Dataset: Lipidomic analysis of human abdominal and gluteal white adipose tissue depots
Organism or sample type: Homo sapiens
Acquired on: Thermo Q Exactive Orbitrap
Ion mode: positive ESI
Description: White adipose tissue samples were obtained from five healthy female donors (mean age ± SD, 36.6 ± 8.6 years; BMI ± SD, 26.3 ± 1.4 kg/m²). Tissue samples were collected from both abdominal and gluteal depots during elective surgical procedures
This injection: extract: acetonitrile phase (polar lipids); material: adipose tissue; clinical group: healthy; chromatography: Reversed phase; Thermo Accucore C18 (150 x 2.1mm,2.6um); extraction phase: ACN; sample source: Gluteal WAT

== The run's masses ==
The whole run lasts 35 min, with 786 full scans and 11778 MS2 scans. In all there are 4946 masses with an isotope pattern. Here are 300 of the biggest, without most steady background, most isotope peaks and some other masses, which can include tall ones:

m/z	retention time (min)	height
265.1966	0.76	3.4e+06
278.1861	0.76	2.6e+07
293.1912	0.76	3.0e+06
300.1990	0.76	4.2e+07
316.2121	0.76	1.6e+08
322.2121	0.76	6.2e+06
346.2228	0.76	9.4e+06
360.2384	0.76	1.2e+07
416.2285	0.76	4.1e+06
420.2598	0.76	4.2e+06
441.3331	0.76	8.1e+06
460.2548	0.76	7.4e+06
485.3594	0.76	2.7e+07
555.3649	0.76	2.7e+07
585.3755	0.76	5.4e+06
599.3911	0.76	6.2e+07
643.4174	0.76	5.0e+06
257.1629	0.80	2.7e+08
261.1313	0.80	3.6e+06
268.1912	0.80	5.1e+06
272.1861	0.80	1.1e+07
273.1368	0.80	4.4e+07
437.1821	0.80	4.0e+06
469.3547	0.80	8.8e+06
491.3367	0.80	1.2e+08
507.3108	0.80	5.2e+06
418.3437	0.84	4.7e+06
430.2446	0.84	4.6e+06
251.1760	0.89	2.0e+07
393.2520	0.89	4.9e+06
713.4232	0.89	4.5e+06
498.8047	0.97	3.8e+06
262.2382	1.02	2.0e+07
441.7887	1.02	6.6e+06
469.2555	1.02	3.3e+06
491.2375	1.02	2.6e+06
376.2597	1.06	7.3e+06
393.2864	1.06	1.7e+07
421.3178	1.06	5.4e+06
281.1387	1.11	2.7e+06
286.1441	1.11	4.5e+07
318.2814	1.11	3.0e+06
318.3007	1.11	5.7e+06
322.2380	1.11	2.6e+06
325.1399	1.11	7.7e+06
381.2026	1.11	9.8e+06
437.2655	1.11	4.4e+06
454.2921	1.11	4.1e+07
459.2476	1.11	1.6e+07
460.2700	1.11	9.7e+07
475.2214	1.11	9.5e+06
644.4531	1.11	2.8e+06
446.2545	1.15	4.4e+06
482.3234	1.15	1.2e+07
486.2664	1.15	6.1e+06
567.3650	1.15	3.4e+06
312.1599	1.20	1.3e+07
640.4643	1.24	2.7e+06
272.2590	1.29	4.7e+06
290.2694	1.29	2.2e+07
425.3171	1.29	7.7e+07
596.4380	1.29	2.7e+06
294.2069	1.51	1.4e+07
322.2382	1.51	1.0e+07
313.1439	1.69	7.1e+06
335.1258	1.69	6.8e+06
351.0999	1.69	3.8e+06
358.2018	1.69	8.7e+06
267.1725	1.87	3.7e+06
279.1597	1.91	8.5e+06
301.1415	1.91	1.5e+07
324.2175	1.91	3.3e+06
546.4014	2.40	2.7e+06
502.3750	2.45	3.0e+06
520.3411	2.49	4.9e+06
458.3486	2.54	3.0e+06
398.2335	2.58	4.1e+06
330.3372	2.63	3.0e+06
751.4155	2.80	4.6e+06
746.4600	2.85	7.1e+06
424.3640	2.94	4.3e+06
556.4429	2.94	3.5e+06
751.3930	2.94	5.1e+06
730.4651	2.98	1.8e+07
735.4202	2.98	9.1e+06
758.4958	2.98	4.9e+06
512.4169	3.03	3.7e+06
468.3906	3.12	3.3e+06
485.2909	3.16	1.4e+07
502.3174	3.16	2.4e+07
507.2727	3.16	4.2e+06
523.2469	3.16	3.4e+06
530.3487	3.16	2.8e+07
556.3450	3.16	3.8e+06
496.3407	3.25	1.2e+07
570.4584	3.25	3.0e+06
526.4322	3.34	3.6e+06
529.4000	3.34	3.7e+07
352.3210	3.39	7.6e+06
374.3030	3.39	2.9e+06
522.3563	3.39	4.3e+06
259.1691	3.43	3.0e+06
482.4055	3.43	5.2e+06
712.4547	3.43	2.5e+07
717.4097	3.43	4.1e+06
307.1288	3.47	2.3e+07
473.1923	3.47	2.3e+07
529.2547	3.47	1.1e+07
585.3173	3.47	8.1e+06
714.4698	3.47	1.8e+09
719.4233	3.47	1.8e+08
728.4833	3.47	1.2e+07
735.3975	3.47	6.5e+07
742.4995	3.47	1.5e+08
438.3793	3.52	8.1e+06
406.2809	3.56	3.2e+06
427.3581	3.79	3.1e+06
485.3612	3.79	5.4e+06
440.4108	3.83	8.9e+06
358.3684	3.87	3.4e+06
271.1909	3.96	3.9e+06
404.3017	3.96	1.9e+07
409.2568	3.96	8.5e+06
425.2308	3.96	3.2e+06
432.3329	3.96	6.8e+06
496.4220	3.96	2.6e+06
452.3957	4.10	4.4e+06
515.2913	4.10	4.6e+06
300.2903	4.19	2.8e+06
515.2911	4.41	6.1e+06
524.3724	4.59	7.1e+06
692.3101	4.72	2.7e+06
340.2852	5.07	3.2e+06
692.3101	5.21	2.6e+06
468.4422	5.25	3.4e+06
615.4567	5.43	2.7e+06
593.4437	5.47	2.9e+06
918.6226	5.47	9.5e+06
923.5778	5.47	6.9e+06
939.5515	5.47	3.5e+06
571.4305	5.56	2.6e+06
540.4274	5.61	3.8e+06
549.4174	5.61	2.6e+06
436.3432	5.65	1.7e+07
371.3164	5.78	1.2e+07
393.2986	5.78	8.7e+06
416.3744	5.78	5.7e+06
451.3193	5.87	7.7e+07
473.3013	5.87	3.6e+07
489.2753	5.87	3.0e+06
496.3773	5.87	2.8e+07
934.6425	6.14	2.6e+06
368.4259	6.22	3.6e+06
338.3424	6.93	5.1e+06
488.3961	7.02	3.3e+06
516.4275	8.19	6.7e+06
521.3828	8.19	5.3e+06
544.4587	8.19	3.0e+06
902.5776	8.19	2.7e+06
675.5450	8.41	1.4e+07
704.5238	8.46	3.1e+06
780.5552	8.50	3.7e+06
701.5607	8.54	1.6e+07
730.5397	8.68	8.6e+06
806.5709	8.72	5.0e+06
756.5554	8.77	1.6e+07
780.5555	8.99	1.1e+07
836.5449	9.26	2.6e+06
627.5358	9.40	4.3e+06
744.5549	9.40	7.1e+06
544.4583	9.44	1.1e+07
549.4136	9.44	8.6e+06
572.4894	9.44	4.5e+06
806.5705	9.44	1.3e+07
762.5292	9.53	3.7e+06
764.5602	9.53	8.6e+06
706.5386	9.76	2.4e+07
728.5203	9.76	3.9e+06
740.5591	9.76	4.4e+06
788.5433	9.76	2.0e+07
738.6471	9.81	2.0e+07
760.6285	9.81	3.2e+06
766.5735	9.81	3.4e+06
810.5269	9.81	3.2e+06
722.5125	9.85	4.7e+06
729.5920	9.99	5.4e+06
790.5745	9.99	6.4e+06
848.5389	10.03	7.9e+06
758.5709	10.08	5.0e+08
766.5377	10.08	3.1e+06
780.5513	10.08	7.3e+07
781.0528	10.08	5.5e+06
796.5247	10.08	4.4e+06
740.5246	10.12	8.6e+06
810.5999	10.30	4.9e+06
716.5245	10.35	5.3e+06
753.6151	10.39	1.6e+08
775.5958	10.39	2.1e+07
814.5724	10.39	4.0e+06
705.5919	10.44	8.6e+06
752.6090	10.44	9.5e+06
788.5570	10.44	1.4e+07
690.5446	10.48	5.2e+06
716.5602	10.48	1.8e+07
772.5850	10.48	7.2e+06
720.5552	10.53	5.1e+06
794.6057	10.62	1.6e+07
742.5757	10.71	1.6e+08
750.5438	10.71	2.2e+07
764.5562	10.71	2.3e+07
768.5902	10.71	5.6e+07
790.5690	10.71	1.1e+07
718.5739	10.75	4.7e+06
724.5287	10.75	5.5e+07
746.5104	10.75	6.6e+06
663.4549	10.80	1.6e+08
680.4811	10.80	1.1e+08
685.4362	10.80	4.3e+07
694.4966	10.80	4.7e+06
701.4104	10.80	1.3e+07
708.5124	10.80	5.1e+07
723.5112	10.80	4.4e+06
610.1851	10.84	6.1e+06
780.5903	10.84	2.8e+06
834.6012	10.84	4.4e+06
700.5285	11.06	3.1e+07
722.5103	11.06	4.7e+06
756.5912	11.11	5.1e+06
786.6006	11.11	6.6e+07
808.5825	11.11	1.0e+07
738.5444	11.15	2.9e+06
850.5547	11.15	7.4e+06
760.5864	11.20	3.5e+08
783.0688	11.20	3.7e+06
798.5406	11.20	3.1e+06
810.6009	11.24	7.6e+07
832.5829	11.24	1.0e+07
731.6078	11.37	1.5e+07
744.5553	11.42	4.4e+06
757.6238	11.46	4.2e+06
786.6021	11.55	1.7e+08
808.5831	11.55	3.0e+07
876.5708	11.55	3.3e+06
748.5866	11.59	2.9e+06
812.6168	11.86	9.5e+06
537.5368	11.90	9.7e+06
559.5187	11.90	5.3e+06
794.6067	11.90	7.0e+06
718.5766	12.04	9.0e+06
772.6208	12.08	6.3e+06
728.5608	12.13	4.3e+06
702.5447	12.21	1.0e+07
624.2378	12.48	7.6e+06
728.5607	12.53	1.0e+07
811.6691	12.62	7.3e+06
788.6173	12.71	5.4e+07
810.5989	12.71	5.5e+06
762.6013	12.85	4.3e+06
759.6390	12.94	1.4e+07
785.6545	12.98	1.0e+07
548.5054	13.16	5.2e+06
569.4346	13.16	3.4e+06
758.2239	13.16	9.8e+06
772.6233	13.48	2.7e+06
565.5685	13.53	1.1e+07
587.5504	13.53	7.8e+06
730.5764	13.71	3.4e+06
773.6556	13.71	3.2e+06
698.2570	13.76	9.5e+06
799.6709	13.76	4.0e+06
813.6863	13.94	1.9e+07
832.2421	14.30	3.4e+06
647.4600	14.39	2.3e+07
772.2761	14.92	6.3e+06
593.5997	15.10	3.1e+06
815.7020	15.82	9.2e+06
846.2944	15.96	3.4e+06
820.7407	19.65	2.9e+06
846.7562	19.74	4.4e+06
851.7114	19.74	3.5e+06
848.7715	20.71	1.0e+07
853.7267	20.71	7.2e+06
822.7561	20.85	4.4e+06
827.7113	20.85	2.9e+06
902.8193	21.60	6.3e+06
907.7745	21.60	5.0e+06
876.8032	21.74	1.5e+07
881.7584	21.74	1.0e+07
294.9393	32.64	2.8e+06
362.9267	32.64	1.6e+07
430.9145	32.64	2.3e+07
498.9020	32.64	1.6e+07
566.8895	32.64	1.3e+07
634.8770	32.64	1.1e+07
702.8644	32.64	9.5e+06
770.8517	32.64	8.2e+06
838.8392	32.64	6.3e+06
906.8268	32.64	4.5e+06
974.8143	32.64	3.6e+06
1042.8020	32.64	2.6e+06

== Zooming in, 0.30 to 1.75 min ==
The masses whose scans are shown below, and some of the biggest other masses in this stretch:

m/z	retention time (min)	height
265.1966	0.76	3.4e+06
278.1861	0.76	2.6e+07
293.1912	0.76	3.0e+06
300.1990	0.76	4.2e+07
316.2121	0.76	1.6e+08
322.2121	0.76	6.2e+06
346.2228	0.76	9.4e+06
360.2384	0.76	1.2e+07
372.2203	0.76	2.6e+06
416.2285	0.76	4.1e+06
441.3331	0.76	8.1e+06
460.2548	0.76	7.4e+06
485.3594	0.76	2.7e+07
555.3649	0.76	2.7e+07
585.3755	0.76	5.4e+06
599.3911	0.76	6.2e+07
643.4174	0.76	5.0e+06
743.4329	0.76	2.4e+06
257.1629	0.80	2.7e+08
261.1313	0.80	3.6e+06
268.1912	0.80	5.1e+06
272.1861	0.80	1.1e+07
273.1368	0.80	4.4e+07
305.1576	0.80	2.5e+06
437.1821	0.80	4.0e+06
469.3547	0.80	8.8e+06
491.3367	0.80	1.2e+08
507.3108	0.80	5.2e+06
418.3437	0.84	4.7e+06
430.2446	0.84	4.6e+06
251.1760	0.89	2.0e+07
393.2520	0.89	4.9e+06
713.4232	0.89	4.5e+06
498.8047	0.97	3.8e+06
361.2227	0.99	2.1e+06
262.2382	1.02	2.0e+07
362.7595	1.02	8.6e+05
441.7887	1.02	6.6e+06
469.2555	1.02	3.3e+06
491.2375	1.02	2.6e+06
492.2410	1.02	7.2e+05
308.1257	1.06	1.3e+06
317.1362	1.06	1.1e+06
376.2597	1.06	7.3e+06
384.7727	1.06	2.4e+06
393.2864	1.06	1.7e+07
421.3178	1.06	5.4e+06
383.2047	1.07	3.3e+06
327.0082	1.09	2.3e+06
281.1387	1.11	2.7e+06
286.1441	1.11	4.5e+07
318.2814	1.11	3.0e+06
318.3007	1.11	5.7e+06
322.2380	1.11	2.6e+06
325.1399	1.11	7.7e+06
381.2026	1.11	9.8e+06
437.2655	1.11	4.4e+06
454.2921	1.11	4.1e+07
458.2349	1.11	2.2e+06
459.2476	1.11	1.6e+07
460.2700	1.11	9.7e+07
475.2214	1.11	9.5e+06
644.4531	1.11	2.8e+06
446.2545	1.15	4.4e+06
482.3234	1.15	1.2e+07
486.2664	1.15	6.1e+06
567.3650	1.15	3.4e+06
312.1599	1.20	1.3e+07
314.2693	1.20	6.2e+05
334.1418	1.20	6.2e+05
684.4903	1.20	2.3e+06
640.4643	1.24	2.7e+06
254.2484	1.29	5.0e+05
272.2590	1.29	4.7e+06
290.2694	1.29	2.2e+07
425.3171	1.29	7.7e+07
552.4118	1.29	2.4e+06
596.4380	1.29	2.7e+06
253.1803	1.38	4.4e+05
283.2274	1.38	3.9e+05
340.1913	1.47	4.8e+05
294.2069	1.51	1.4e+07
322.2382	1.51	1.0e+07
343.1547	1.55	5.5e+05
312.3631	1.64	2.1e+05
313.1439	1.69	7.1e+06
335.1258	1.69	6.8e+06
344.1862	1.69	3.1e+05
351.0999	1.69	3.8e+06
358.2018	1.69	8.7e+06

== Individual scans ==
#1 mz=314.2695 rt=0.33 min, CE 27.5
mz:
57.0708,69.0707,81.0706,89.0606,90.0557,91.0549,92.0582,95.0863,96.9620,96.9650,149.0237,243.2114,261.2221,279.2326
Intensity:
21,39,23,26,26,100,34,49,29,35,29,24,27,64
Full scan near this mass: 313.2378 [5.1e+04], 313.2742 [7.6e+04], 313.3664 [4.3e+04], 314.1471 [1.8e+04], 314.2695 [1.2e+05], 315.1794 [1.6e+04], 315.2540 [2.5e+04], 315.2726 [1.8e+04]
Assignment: Ion formula C18H36NO3+; adduct and structure open.
Annotated peaks:
279.2326 = C18H31O2+ (H2O + NH3 lost)
261.2221 = C18H29O+ (2 H2O + NH3 lost)
243.2114 = C18H27+
95.0863 = C7H11+
91.0549 = C7H7+
81.0706 = C6H9+
69.0707 = C5H9+
57.0708 = C4H9+

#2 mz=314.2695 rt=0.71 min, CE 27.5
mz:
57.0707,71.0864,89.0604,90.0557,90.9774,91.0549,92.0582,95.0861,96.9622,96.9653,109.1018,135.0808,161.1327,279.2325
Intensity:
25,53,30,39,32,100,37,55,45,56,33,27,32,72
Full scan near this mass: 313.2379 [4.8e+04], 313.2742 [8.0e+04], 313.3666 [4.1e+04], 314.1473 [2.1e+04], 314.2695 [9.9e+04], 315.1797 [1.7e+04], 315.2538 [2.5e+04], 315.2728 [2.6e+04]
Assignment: Ion formula C18H36NO3+; adduct and structure open.
Annotated peaks:
279.2325 = C18H31O2+ (H2O + NH3 lost)
161.1327 = C12H17+
135.0808 = C9H11O+
109.1018 = C8H13+
95.0861 = C7H11+
91.0549 = C7H7+
90.0557 = C3H8NO2+
71.0864 = C5H11+
57.0707 = C4H9+

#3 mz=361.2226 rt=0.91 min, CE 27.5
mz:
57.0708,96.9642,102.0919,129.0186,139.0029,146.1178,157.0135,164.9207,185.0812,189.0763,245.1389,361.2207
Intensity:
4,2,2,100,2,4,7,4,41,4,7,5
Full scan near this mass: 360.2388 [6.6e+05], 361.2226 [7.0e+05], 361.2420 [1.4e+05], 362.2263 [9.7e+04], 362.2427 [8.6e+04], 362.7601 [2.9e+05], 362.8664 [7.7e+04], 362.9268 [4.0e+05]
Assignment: Putatively Tributyl citrate (C18H32O7, [M+H]+): CCCCOC(=O)CC(O)(CC(=O)OCCCC)C(=O)OCCCC A positional isomer or stereoisomer could give the same spectrum. Class: Organic acids and derivatives / Carboxylic acids and derivatives.
Annotated peaks:
361.2207 = C18H33O7+ (precursor)
185.0812 = C9H13O4+ (C9H20O3 lost)
157.0135 = C6H5O5+
129.0186 = C5H5O4+
57.0708 = C4H9+ (piece *CCCC)

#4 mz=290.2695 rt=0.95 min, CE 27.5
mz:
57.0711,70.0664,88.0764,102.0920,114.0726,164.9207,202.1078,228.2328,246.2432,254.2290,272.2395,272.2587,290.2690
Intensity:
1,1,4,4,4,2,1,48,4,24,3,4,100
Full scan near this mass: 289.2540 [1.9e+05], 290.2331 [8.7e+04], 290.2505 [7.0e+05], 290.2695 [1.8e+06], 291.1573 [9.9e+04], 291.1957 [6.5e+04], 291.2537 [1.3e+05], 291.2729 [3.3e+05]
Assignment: Ion formula C16H36NO3+; adduct and structure open.
Chance of each structure for C16H35NO3 [M+H]+:
2-[decyl-[2-(2-hydroxyethoxy)ethyl]amino]ethanol, CCCCCCCCCCN(CCO)CCOCCO, p=18%
other, p=82%
Annotated peaks:
290.2690 = C16H36NO3+ (precursor)
272.2587 = C16H34NO2+ (H2O lost)
246.2432 = C14H32NO2+ (C2H4O lost)
228.2328 = C14H30NO+ (C2H6O2 lost)
102.0920 = C5H12NO+ (C11H24O2 lost)
88.0764 = C4H10NO+

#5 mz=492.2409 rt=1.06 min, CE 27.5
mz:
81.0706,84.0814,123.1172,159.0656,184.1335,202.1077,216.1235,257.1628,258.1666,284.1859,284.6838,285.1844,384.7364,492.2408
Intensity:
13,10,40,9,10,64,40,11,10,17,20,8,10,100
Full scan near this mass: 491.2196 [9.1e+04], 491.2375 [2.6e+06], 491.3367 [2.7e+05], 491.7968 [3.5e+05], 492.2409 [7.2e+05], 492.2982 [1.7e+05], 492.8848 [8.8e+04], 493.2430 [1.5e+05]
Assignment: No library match. Formula: undetermined. By mass alone: 159.0656 C7H11O4+, 123.1172 C9H15+, 84.0814 C5H10N+, 81.0706 C6H9+. Possible markers: 84.0814 (lysine or pipecolate immonium).

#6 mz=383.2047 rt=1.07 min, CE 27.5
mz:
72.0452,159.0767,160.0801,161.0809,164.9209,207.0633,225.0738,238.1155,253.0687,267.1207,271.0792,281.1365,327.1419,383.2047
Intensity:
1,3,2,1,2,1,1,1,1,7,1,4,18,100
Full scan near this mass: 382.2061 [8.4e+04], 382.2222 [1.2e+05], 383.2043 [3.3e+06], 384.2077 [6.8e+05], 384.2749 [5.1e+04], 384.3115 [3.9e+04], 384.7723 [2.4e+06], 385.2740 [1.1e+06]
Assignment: [M+Na]+ of C18H32O7, probably Tributyl citrate, CCCCOC(=O)CC(O)(CC(=O)OCCCC)C(=O)OCCCC. Likely class: Carboxylic acids and derivatives.
Chance of each structure for C18H32O7 [M+Na]+:
Tributyl citrate, CCCCOC(=O)CC(O)(CC(=O)OCCCC)C(=O)OCCCC, p=86%
tris(2-methylpropyl) 2-hydroxypropane-1,2,3-tricarboxylate, CC(C)COC(=O)CC(O)(CC(=O)OCC(C)C)C(=O)OCC(C)C, p=6%
other, p=8%
Annotated peaks:
383.2047 = C18H32NaO7+ (precursor)
327.1419 = C14H24NaO7+ (C4H8 lost)
281.1365 = C13H22NaO5+ (C5H10O2 lost)
267.1207 = C12H20NaO5+ (C6H12O2 lost)
225.0738 = C9H14NaO5+ (C9H18O2 lost)
207.0633 = C9H12NaO4+ (C9H20O3 lost)
161.0809 = C7H13O4+

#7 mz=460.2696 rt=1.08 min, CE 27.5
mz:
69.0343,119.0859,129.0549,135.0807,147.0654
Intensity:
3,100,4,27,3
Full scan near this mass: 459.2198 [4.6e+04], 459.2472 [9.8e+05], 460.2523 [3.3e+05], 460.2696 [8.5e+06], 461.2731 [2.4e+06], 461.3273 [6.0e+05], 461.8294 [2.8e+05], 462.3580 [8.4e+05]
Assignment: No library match. Candidate ion formulas, none certain: C26H38NO6+, score 0.64. Under C26H38NO6+: peaks explained: 135.0807 C9H11O+, 129.0549 C6H9O3+, 119.0859 C9H11+.

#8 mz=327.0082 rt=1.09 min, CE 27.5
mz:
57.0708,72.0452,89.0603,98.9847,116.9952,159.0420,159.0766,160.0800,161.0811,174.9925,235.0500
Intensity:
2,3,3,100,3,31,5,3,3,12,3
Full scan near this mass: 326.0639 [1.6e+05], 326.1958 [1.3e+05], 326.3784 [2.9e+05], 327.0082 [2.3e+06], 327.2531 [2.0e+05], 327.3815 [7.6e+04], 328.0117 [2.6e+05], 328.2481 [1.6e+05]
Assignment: Ion formula probably C9H19Cl3O4P+.

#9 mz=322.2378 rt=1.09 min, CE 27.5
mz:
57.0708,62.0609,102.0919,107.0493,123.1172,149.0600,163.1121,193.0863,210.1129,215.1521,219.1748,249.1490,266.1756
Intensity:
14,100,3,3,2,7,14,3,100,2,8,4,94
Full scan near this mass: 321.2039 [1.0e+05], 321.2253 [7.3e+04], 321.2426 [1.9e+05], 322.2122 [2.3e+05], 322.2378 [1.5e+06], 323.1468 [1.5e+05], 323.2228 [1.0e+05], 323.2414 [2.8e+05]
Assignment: Tentatively CC(C)(C)c1cc(CCC(=O)NCCO)cc(C(C)(C)C)c1O or a related isomer (C19H31NO3, [M+H]+).
Chance of each structure for C19H31NO3 [M+H]+:
CC(C)(C)c1cc(CCC(=O)NCCO)cc(C(C)(C)C)c1O, p=40%
CC(C)(C)c1cc(CCC(=O)OCCN)cc(C(C)(C)C)c1O (in silico), p=5%
other, p=55%
Annotated peaks:
266.1756 = C15H24NO3+ (C4H8 lost)
219.1748 = C15H23O+ (C4H9NO2 lost)
210.1129 = C11H16NO3+ (C8H16 lost)
163.1121 = C11H15O+ (C8H17NO2 lost)
149.0600 = C9H9O2+ (C10H23NO lost)
62.0609 = C2H8NO+
57.0708 = C4H9+

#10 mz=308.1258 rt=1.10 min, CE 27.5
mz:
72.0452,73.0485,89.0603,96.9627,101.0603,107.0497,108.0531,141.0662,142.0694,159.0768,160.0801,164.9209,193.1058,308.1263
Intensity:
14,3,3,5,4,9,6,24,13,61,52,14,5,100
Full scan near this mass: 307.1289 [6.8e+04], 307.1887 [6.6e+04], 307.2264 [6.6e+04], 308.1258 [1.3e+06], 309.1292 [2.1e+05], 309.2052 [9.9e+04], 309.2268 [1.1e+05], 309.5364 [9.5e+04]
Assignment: Ion formula C17H19NNaO3+; adduct and structure open. Another ion of the same compound would help confirm this.

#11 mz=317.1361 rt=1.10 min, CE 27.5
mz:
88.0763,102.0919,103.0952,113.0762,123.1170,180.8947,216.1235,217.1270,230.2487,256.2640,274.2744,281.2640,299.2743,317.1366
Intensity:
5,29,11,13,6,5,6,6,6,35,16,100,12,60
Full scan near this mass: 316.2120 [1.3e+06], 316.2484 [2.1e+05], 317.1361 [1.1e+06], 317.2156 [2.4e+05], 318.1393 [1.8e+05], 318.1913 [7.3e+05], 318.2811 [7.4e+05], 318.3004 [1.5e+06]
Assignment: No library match. Formula: undetermined. By mass alone: 123.1170 C9H15+, 102.0919 C5H12NO+, 88.0763 C4H10NO+.

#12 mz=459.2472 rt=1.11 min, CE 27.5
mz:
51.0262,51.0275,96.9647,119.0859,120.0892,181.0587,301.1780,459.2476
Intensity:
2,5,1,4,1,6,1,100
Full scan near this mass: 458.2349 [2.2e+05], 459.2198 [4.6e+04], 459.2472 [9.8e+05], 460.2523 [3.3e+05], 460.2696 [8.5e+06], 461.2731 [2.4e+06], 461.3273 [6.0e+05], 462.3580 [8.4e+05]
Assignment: Likely formula C23H36N2O6 ([M+Na]+, ion C23H36N2NaO6+).
Annotated peaks:
459.2476 = C23H36N2NaO6+ (precursor)
301.1780 = C17H26NaO3+ (C6H10N2O3 lost)
181.0587 = C6H10N2NaO3+
119.0859 = C9H11+

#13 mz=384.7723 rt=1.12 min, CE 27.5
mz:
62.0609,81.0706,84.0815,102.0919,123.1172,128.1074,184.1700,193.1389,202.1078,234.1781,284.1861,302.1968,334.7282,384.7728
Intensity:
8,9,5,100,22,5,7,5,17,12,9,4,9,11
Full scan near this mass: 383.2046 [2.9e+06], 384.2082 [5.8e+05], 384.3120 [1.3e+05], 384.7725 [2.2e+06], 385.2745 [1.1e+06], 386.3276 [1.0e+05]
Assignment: Likely multiply charged ion. Another ion of the same compound would help confirm this.

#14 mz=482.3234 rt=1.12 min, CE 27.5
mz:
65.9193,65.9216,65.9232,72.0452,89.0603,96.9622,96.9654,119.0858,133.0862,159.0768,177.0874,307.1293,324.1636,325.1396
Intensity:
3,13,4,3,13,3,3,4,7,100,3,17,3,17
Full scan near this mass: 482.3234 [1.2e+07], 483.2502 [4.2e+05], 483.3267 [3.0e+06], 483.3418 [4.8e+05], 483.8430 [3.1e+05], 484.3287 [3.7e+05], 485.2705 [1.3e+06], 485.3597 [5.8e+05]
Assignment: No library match. Candidate ion formulas, none certain: C25H44N3O6+, score 0.58. The first would be C25H43N3O6 as [M+H]+. Under C25H44N3O6+: fragments: 325.1396 C15H21N2O6+, 159.0768 C6H11N2O3+.

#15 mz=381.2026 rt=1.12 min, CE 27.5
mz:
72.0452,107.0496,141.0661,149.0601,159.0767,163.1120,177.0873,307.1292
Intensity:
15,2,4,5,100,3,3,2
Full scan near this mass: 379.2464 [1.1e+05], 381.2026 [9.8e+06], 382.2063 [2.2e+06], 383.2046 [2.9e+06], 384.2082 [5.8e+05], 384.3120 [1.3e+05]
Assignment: Likely formula C19H28N2O6 ([M+H]+, ion C19H29N2O6+).
Annotated peaks:
159.0767 = C6H11N2O3+
149.0601 = C9H9O2+
72.0452 = C3H6NO+

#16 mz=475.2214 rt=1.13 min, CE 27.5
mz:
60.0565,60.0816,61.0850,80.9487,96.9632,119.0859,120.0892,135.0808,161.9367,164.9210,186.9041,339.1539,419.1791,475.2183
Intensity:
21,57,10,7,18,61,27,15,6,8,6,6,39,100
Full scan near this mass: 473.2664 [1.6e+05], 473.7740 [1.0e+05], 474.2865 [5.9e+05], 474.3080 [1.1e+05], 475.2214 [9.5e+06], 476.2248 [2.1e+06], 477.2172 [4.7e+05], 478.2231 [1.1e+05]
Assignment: Appears at about the same time as scan 12, and together they fit one molecule, C23H36N2O6, as [M+Na]+ there and [M+K]+ here. Without that clue: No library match. Formula: undetermined. By mass alone: 135.0808 C9H11O+, 119.0859 C9H11+.

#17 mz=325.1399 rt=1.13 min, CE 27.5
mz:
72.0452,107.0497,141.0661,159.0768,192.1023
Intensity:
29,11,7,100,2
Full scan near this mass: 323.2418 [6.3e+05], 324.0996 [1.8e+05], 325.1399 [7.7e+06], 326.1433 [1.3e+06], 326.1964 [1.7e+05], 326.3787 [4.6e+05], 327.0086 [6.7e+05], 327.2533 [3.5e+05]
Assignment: Likely formula C15H20N2O6 ([M+H]+, ion C15H21N2O6+).
Annotated peaks:
159.0768 = C6H11N2O3+ (C9H10O3 lost)
141.0661 = C6H9N2O2+ (C9H12O4 lost)
107.0497 = C7H7O+
72.0452 = C3H6NO+

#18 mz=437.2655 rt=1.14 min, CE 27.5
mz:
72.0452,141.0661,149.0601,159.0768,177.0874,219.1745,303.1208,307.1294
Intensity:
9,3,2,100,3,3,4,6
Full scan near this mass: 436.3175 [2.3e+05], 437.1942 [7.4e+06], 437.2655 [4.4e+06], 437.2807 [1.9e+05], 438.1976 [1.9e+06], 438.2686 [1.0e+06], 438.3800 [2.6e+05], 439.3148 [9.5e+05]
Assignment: Elutes with scan 12, and together they fit one molecule, C23H36N2O6, as [M+Na]+ there and [M+H]+ here. The ion is then C23H37N2O6+.
Chance of each structure for C23H36N2O6 [M+H]+:
CC(C)(C)c1cc(CCC(=O)OCCNC(=O)C(=O)NCCO)cc(C(C)(C)C)c1O (in silico), p=20%
other, p=80%
Annotated peaks:
307.1294 = C15H19N2O5+ (C8H18O lost)
159.0768 = C6H11N2O3+
72.0452 = C3H6NO+

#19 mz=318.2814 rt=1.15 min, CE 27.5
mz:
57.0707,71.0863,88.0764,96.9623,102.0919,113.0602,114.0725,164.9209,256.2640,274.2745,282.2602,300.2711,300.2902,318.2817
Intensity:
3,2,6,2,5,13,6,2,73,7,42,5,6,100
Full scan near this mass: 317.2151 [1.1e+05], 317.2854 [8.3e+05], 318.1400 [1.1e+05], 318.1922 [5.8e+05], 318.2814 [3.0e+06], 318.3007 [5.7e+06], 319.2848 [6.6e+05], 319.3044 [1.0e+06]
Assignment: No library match. Candidate ion formulas, none certain: C18H37FNO2+, score 0.11. Neutral losses: 2 H2O to 282.2602. By mass alone: 113.0602 C6H9O2+, 102.0919 C5H12NO+, 88.0764 C4H10NO+. The spectrum may be mixed.

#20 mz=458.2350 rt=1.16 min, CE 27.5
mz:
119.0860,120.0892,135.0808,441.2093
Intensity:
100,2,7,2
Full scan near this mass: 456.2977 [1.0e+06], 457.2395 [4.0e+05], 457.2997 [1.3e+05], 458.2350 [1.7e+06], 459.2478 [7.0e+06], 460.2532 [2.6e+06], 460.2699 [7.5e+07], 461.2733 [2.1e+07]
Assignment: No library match. Candidate ion formulas, none certain: C17H36N3O11+, score 0.20. By mass alone: 135.0808 C9H11O+, 119.0860 C9H11+.

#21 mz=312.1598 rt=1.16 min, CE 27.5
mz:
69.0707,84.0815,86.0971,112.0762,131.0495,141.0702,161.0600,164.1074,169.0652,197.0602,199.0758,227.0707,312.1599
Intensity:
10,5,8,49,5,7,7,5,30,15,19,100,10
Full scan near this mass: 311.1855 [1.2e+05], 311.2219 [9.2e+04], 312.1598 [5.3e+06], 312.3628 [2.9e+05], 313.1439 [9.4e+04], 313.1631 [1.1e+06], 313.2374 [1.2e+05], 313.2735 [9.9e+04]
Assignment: [M+H]+ of C19H21NO3, probably Piperettine, O=C(C=CC=CC=Cc1ccc2c(c1)OCO2)N1CCCCC1. Likely class: Benzodioxoles.
Chance of each structure for C19H21NO3 [M+H]+:
Piperettine, O=C(C=CC=CC=Cc1ccc2c(c1)OCO2)N1CCCCC1, p=72%
other, p=28%
Annotated peaks:
312.1599 = C19H22NO3+ (precursor)
227.0707 = C14H11O3+ (piece *C(=O)C=CC=CC=Cc1ccc2c(c1)OCO2)
199.0758 = C13H11O2+ (piece *C=CC=CC=Cc1ccc2c(c1)OCO2)
197.0602 = C13H9O2+ (C6H13NO lost)
169.0652 = C12H9O+ (C7H13NO2 lost)
164.1074 = C10H14NO+ (piece *C=CC=CC(=O)N1CCCCC1)
161.0600 = C10H9O2+ (C9H13NO lost)
141.0702 = C11H9+ (C8H13NO3 lost)
131.0495 = C9H7O+ (C10H15NO2 lost)
112.0762 = C6H10NO+ (piece *C(=O)N1CCCCC1)
86.0971 = C5H12N+ (piece *N1CCCCC1)
84.0815 = C5H10N+ tetrahydropyridinium (piperidine type)
69.0707 = C5H9+

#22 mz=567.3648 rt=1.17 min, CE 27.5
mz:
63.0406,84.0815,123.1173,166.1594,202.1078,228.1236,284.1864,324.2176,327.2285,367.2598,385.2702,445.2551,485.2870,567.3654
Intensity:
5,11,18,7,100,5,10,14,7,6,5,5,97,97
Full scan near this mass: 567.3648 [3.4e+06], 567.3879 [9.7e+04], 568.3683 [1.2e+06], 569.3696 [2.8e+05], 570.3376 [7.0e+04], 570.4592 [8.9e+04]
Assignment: Likely formula C30H50N2O8 ([M+H]+, ion C30H51N2O8+).
Annotated peaks:
567.3654 = C30H51N2O8+ (precursor)
485.2870 = C24H41N2O8+ (C6H10 lost)
445.2551 = C21H37N2O8+ (C9H14 lost)
385.2702 = C20H37N2O5+ (C10H14O3 lost)
367.2598 = C20H35N2O4+
327.2285 = C17H31N2O4+
324.2176 = C18H30NO4+
284.1864 = C15H26NO4+
228.1236 = C11H18NO4+
202.1078 = C9H16NO4+
166.1594 = C11H20N+
123.1173 = C9H15+
84.0815 = C5H10N+

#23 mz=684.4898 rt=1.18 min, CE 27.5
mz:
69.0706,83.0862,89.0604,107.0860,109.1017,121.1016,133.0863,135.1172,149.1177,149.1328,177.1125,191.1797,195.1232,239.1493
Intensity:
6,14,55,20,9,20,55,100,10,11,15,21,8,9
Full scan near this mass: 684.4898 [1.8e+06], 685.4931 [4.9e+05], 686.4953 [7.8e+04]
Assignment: Likely formula C34H66O12 ([M+NH4]+, ion C34H70NO12+).
Chance of each structure for C34H66O12 [M+NH4]+:
CC(C)CC(C)(C#CC(C)(CC(C)C)OCCOCCOCCOCCOCCO)OCCOCCOCCOCCOCCO, p=35%
other, p=65%
Annotated peaks:
239.1493 = C10H23O6+
195.1232 = C8H19O5+
191.1797 = C14H23+
177.1125 = C8H17O4+
149.1328 = C11H17+
149.1177 = C7H17O3+
135.1172 = C10H15+
133.0863 = C6H13O3+
121.1016 = C9H13+
109.1017 = C8H13+
107.0860 = C8H11+
89.0604 = C4H9O2+
83.0862 = C6H11+
69.0706 = C5H9+

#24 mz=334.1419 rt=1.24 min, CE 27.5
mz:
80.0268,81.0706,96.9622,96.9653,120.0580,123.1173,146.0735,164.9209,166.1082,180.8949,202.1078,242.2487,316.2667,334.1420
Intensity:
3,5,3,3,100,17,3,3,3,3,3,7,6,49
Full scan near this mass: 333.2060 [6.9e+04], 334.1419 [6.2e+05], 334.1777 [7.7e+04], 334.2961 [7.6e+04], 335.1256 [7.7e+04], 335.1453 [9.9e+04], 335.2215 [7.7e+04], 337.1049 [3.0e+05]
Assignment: Comes out with scan 21, and together they fit one molecule, C19H21NO3, as [M+H]+ there and [M+Na]+ here. [M+Na]+ of C19H21NO3; best candidate, uncertain: Piperettine, O=C(C=CC=CC=Cc1ccc2c(c1)OCO2)N1CCCCC1. Likely class: Benzodioxoles. Another ion of the same compound would help confirm this.
Annotated peaks:
334.1420 = C19H21NNaO3+ (precursor)
123.1173 = C9H15+
120.0580 = C8H8O+•
81.0706 = C6H9+

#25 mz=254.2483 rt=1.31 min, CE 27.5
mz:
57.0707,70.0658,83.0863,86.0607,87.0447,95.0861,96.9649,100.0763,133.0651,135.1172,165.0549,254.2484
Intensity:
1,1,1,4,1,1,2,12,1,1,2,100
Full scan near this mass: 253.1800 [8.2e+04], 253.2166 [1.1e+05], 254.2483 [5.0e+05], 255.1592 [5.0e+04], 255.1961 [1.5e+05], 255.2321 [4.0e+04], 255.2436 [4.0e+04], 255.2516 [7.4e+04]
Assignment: Ion formula C16H32NO+; adduct and structure open.
Annotated peaks:
254.2484 = C16H32NO+ (precursor)
135.1172 = C10H15+
100.0763 = C5H10NO+ (C11H22 lost)
95.0861 = C7H11+ (C9H21NO lost)
86.0607 = C4H8NO+ (C12H24 lost)
83.0863 = C6H11+ (C10H21NO lost)
70.0658 = C4H8N+ (C12H24O lost)
57.0707 = C4H9+ (C12H23NO lost)

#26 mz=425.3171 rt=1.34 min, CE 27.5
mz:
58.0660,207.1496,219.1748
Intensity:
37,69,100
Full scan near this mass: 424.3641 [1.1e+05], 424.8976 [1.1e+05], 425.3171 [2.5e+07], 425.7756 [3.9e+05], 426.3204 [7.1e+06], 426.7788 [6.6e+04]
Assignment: Ion formula C27H41N2O2+; adduct and structure open.
Chance of each structure for C27H40N2O2 [M+H]+:
CCN(CC(=O)Nc1c(C)cccc1C)Cc1cc(C(C)(C)C)c(O)c(C(C)(C)C)c1 (in silico), p=12%
other, p=88%
Annotated peaks:
219.1748 = C15H23O+
207.1496 = C12H19N2O+
58.0660 = C3H8N+

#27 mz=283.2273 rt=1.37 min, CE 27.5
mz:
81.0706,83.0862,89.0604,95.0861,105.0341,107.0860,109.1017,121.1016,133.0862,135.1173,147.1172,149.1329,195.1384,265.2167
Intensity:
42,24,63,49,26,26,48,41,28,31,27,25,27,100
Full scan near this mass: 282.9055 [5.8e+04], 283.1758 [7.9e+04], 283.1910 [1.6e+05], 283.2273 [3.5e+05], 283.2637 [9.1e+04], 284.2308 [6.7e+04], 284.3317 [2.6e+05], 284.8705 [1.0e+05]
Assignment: Ion formula C17H31O3+; adduct and structure open.
Annotated peaks:
265.2167 = C17H29O2+ (H2O lost)
195.1384 = C12H19O2+ (C5H12O lost)
149.1329 = C11H17+ (C6H14O3 lost)
147.1172 = C11H15+
135.1173 = C10H15+ (C7H16O3 lost)
121.1016 = C9H13+ (C8H18O3 lost)
109.1017 = C8H13+ (C9H18O3 lost)
107.0860 = C8H11+ (C9H20O3 lost)
105.0341 = C7H5O+
95.0861 = C7H11+ (C10H20O3 lost)
83.0862 = C6H11+
81.0706 = C6H9+

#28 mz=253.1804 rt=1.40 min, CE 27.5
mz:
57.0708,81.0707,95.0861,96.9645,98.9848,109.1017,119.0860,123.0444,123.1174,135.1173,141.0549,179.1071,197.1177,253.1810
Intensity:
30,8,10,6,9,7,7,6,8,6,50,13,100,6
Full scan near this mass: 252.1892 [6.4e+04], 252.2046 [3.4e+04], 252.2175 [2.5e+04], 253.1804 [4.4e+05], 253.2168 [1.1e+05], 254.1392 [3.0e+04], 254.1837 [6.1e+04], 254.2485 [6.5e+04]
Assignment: Likely formula C15H24O3 ([M+H]+, ion C15H25O3+).
Annotated peaks:
253.1810 = C15H25O3+ (precursor)
197.1177 = C11H17O3+ (C4H8 lost)
179.1071 = C11H15O2+ (C4H10O lost)
141.0549 = C7H9O3+ (C8H16 lost)
135.1173 = C10H15+ (C5H10O3 lost)
123.1174 = C9H15+ (C6H10O3 lost)
123.0444 = C7H7O2+ (C8H18O lost)
119.0860 = C9H11+ (C6H14O3 lost)
109.1017 = C8H13+ (C7H12O3 lost)
95.0861 = C7H11+ (C8H14O3 lost)
81.0707 = C6H9+ (C9H16O3 lost)
57.0708 = C4H9+ (C11H16O3 lost)

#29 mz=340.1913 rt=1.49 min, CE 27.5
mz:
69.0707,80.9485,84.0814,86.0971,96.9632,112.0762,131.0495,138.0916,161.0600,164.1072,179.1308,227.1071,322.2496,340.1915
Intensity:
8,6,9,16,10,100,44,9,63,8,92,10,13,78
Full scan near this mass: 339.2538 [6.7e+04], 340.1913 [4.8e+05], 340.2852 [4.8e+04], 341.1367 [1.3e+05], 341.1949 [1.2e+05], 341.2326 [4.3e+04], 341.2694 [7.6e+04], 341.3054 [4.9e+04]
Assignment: Ion formula C21H26NO3+; adduct and structure open.
Annotated peaks:
340.1915 = C21H26NO3+ (precursor)
227.1071 = C15H15O2+ (C6H11NO lost)
179.1308 = C11H17NO+•
164.1072 = C10H14NO+ (C11H12O2 lost)
161.0600 = C10H9O2+ (C11H17NO lost)
138.0916 = C8H12NO+
131.0495 = C9H7O+
112.0762 = C6H10NO+
86.0971 = C5H12N+
84.0814 = C5H10N+
69.0707 = C5H9+

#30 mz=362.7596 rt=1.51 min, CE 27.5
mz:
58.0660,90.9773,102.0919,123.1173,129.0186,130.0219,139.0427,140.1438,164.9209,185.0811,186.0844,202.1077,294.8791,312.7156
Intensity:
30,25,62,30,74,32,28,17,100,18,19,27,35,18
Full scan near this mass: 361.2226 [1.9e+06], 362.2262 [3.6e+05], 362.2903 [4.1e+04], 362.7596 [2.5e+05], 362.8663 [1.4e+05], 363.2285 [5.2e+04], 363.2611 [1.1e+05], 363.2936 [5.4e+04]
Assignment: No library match. Formula: undetermined. By mass alone: 140.1438 C9H18N+, 129.0186 C5H5O4+, 123.1173 C9H15+, 102.0919 C5H12NO+. The spectrum may be mixed.

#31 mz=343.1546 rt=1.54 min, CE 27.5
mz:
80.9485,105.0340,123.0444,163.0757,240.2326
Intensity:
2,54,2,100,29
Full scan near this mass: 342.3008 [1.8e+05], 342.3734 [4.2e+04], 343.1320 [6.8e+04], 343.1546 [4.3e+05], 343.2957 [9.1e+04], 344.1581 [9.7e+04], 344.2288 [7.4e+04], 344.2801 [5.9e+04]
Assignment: Ion formula C20H23O5+; adduct and structure open. Likely class: Benzene and substituted derivatives.
Annotated peaks:
163.0757 = C10H11O2+ (C10H12O3 lost)
105.0340 = C7H5O+

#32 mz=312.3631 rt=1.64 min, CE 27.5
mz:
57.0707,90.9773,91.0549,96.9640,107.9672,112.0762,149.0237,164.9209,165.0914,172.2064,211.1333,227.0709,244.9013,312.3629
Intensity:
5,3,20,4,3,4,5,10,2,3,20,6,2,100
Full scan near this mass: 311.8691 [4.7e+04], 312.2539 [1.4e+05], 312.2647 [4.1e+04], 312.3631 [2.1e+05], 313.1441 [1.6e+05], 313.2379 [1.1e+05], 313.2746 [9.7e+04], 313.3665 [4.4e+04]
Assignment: Ion formula probably C21H46N+. The call may need more than this one scan. The spectrum may be mixed.

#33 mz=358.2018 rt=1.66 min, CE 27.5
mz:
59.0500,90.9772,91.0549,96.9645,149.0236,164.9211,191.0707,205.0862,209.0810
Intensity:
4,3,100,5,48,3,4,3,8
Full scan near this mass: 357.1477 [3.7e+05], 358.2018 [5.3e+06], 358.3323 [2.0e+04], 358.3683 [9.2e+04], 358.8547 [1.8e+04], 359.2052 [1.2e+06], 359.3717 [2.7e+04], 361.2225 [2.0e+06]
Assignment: Ion formula C21H28NO4+; adduct and structure open. Likely class: Benzene and substituted derivatives.
Annotated peaks:
209.0810 = C11H13O4+ (C10H15N lost)
191.0707 = C11H11O3+ (C10H17NO lost)
149.0236 = C8H5O3+
91.0549 = C7H7+
59.0500 = C3H7O+

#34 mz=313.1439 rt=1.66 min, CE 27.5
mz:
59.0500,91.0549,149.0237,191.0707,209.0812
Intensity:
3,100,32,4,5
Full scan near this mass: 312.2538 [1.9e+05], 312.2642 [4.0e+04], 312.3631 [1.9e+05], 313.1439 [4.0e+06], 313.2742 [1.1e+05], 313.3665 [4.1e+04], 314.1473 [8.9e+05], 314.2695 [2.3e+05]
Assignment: Likely Benzyl butyl phthalate, CCCCOC(=O)c1ccccc1C(=O)OCc1ccccc1 or a close isomer (C19H20O4, [M+H]+). Likely class: Benzene and substituted derivatives.
Annotated peaks:
209.0812 = C11H13O4+ (C8H8 lost)
191.0707 = C11H11O3+ (C8H10O lost)
149.0237 = C8H5O3+ (C11H16O lost)
91.0549 = C7H7+

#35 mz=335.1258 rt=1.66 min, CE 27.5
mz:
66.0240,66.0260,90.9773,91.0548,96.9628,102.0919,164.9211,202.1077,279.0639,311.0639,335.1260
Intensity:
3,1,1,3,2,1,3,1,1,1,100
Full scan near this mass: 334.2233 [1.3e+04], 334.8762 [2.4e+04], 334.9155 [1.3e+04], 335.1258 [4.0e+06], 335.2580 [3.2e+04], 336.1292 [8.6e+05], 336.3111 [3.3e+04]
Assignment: Appears at about the same time as scan 34, and together they fit one molecule, C19H20O4, as [M+H]+ there and [M+Na]+ here. So this ion is probably C19H20NaO4+.

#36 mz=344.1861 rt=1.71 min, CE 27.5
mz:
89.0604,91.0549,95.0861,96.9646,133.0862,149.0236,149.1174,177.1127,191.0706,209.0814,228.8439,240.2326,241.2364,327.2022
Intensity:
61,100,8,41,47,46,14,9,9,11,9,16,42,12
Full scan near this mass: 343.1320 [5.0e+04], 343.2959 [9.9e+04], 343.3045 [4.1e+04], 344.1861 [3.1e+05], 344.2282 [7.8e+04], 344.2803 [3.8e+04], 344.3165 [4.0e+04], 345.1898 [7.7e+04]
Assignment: Ion formula C20H26NO4+; adduct and structure open.
Annotated peaks:
209.0814 = C11H13O4+ (C9H13N lost)
191.0706 = C11H11O3+ (C9H15NO lost)
149.1174 = C7H17O3+ (C13H9NO lost)
149.0236 = C8H5O3+ (C12H21NO lost)
95.0861 = C7H11+
91.0549 = C7H7+

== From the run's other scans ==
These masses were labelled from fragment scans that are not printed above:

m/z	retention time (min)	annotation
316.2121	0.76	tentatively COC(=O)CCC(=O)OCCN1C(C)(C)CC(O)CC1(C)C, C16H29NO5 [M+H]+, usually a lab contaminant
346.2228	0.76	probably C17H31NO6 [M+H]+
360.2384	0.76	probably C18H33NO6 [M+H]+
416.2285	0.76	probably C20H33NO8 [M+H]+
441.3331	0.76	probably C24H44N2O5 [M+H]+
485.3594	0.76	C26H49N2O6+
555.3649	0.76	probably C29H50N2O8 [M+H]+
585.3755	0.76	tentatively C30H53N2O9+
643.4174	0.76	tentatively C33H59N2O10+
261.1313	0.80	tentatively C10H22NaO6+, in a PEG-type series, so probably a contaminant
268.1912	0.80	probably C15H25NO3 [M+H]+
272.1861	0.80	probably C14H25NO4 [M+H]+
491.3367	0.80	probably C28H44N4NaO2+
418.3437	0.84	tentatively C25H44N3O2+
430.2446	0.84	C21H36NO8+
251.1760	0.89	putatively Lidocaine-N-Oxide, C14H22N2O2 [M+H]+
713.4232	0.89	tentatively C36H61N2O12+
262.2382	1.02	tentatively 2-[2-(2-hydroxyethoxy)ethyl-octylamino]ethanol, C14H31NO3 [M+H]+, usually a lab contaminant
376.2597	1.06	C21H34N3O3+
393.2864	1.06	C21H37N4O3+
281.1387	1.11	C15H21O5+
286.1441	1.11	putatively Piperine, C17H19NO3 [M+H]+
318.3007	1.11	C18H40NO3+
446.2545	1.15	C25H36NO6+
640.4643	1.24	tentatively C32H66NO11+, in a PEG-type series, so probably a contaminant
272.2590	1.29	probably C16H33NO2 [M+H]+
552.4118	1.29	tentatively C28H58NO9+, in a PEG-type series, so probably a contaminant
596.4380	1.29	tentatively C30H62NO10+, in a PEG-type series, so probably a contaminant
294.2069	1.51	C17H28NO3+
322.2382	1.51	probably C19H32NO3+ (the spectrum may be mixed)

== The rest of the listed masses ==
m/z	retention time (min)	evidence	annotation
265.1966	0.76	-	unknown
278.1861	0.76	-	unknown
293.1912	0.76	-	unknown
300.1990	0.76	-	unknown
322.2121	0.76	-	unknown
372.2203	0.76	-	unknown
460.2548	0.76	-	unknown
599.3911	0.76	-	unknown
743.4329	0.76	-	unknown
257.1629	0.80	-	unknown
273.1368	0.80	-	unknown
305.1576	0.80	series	probably a PEG-type polymer or detergent, in a series with steps of C2H4O
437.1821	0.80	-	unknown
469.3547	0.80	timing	probably [M+H]+ of the molecule that gives 491.3367 (C28H44N4O2)
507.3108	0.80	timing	probably [M+K]+ of the molecule that gives 491.3367 (C28H44N4O2)
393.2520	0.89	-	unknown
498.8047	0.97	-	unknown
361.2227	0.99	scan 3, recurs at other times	putatively Tributyl citrate, C18H32O7 [M+H]+, usually a lab contaminant (perhaps background, or a peak's tail)
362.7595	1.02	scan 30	unknown
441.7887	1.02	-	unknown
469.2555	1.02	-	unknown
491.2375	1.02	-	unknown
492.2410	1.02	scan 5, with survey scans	probably an isotope peak of 491.2375
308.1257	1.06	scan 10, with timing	probably [M+Na]+ of the molecule that gives 286.1441 (putatively Piperine)
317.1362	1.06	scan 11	unknown
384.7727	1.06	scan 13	probably a multiply charged ion
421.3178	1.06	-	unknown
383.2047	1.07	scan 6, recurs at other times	likely Tributyl citrate, C18H32O7 [M+Na]+, usually a lab contaminant (perhaps background, or a peak's tail)
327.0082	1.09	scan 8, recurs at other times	tentatively C9H19Cl3O4P+ (perhaps background, or a peak's tail)
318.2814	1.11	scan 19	unknown
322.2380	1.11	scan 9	tentatively CC(C)(C)c1cc(CCC(=O)NCCO)cc(C(C)(C)C)c1O or an isomer, C19H31NO3 [M+H]+, usually a lab contaminant
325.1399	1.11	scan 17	probably C15H20N2O6 [M+H]+
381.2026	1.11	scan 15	probably C19H28N2O6 [M+H]+
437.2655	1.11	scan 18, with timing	probably [M+H]+ of the molecule that gives 459.2476 (C23H36N2O6)
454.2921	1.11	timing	probably [M+NH4]+ of the molecule that gives 459.2476 (C23H36N2O6)
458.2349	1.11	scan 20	unknown
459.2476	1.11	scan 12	probably C23H36N2O6 [M+Na]+
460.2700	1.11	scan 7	unknown
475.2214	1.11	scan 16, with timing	probably [M+K]+ of the molecule that gives 459.2476 (C23H36N2O6)
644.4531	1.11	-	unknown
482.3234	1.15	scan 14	unknown
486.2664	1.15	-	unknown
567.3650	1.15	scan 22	probably C30H50N2O8 [M+H]+
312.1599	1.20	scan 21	likely Piperettine, C19H21NO3 [M+H]+
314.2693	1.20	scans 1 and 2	C18H36NO3+
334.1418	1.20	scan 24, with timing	probably [M+Na]+ of the molecule that gives 312.1599 (likely Piperettine)
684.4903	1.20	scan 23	probably C34H66O12 [M+NH4]+, in a PEG-type series, so probably a contaminant
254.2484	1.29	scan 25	C16H32NO+
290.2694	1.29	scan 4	C16H36NO3+
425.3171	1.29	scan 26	C27H41N2O2+
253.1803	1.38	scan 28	probably C15H24O3 [M+H]+
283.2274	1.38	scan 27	C17H31O3+
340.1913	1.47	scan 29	C21H26NO3+
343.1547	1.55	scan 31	C20H23O5+
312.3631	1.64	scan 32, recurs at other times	tentatively C21H46N+ (the spectrum may be mixed) (perhaps background, or a peak's tail)
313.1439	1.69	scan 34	likely Benzyl butyl phthalate or an isomer, C19H20O4 [M+H]+, usually a lab contaminant
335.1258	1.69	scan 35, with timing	probably [M+Na]+ of the molecule that gives 313.1439 (likely Benzyl butyl phthalate or an isomer), usually a lab contaminant
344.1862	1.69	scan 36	C20H26NO4+
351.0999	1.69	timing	probably [M+K]+ of the molecule that gives 313.1439 (likely Benzyl butyl phthalate or an isomer), usually a lab contaminant
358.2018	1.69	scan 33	C21H28NO4+

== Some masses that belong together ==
- At 0.80 min, 3 masses probably come from one molecule, C28H44N4O2: 491.3367 [M+Na]+, 469.3547 [M+H]+ and 507.3108 [M+K]+.
- At 1.11 min, 2 masses probably come from one molecule, putatively Piperine (C17H19NO3): 286.1441 [M+H]+ and 308.1257 [M+Na]+.
- At 1.11 min, 4 masses probably come from one molecule, C23H36N2O6: 459.2476 [M+Na]+, 437.2655 [M+H]+, 454.2921 [M+NH4]+ and 475.2214 [M+K]+.
- At 1.20 min, 2 masses probably come from one molecule, likely Piperettine (C19H21NO3): 312.1599 [M+H]+ and 334.1418 [M+Na]+.
- At 1.69 min, 3 masses probably come from one molecule, likely Benzyl butyl phthalate or an isomer (C19H20O4), usually a lab contaminant: 313.1439 [M+H]+, 335.1258 [M+Na]+ and 351.0999 [M+K]+.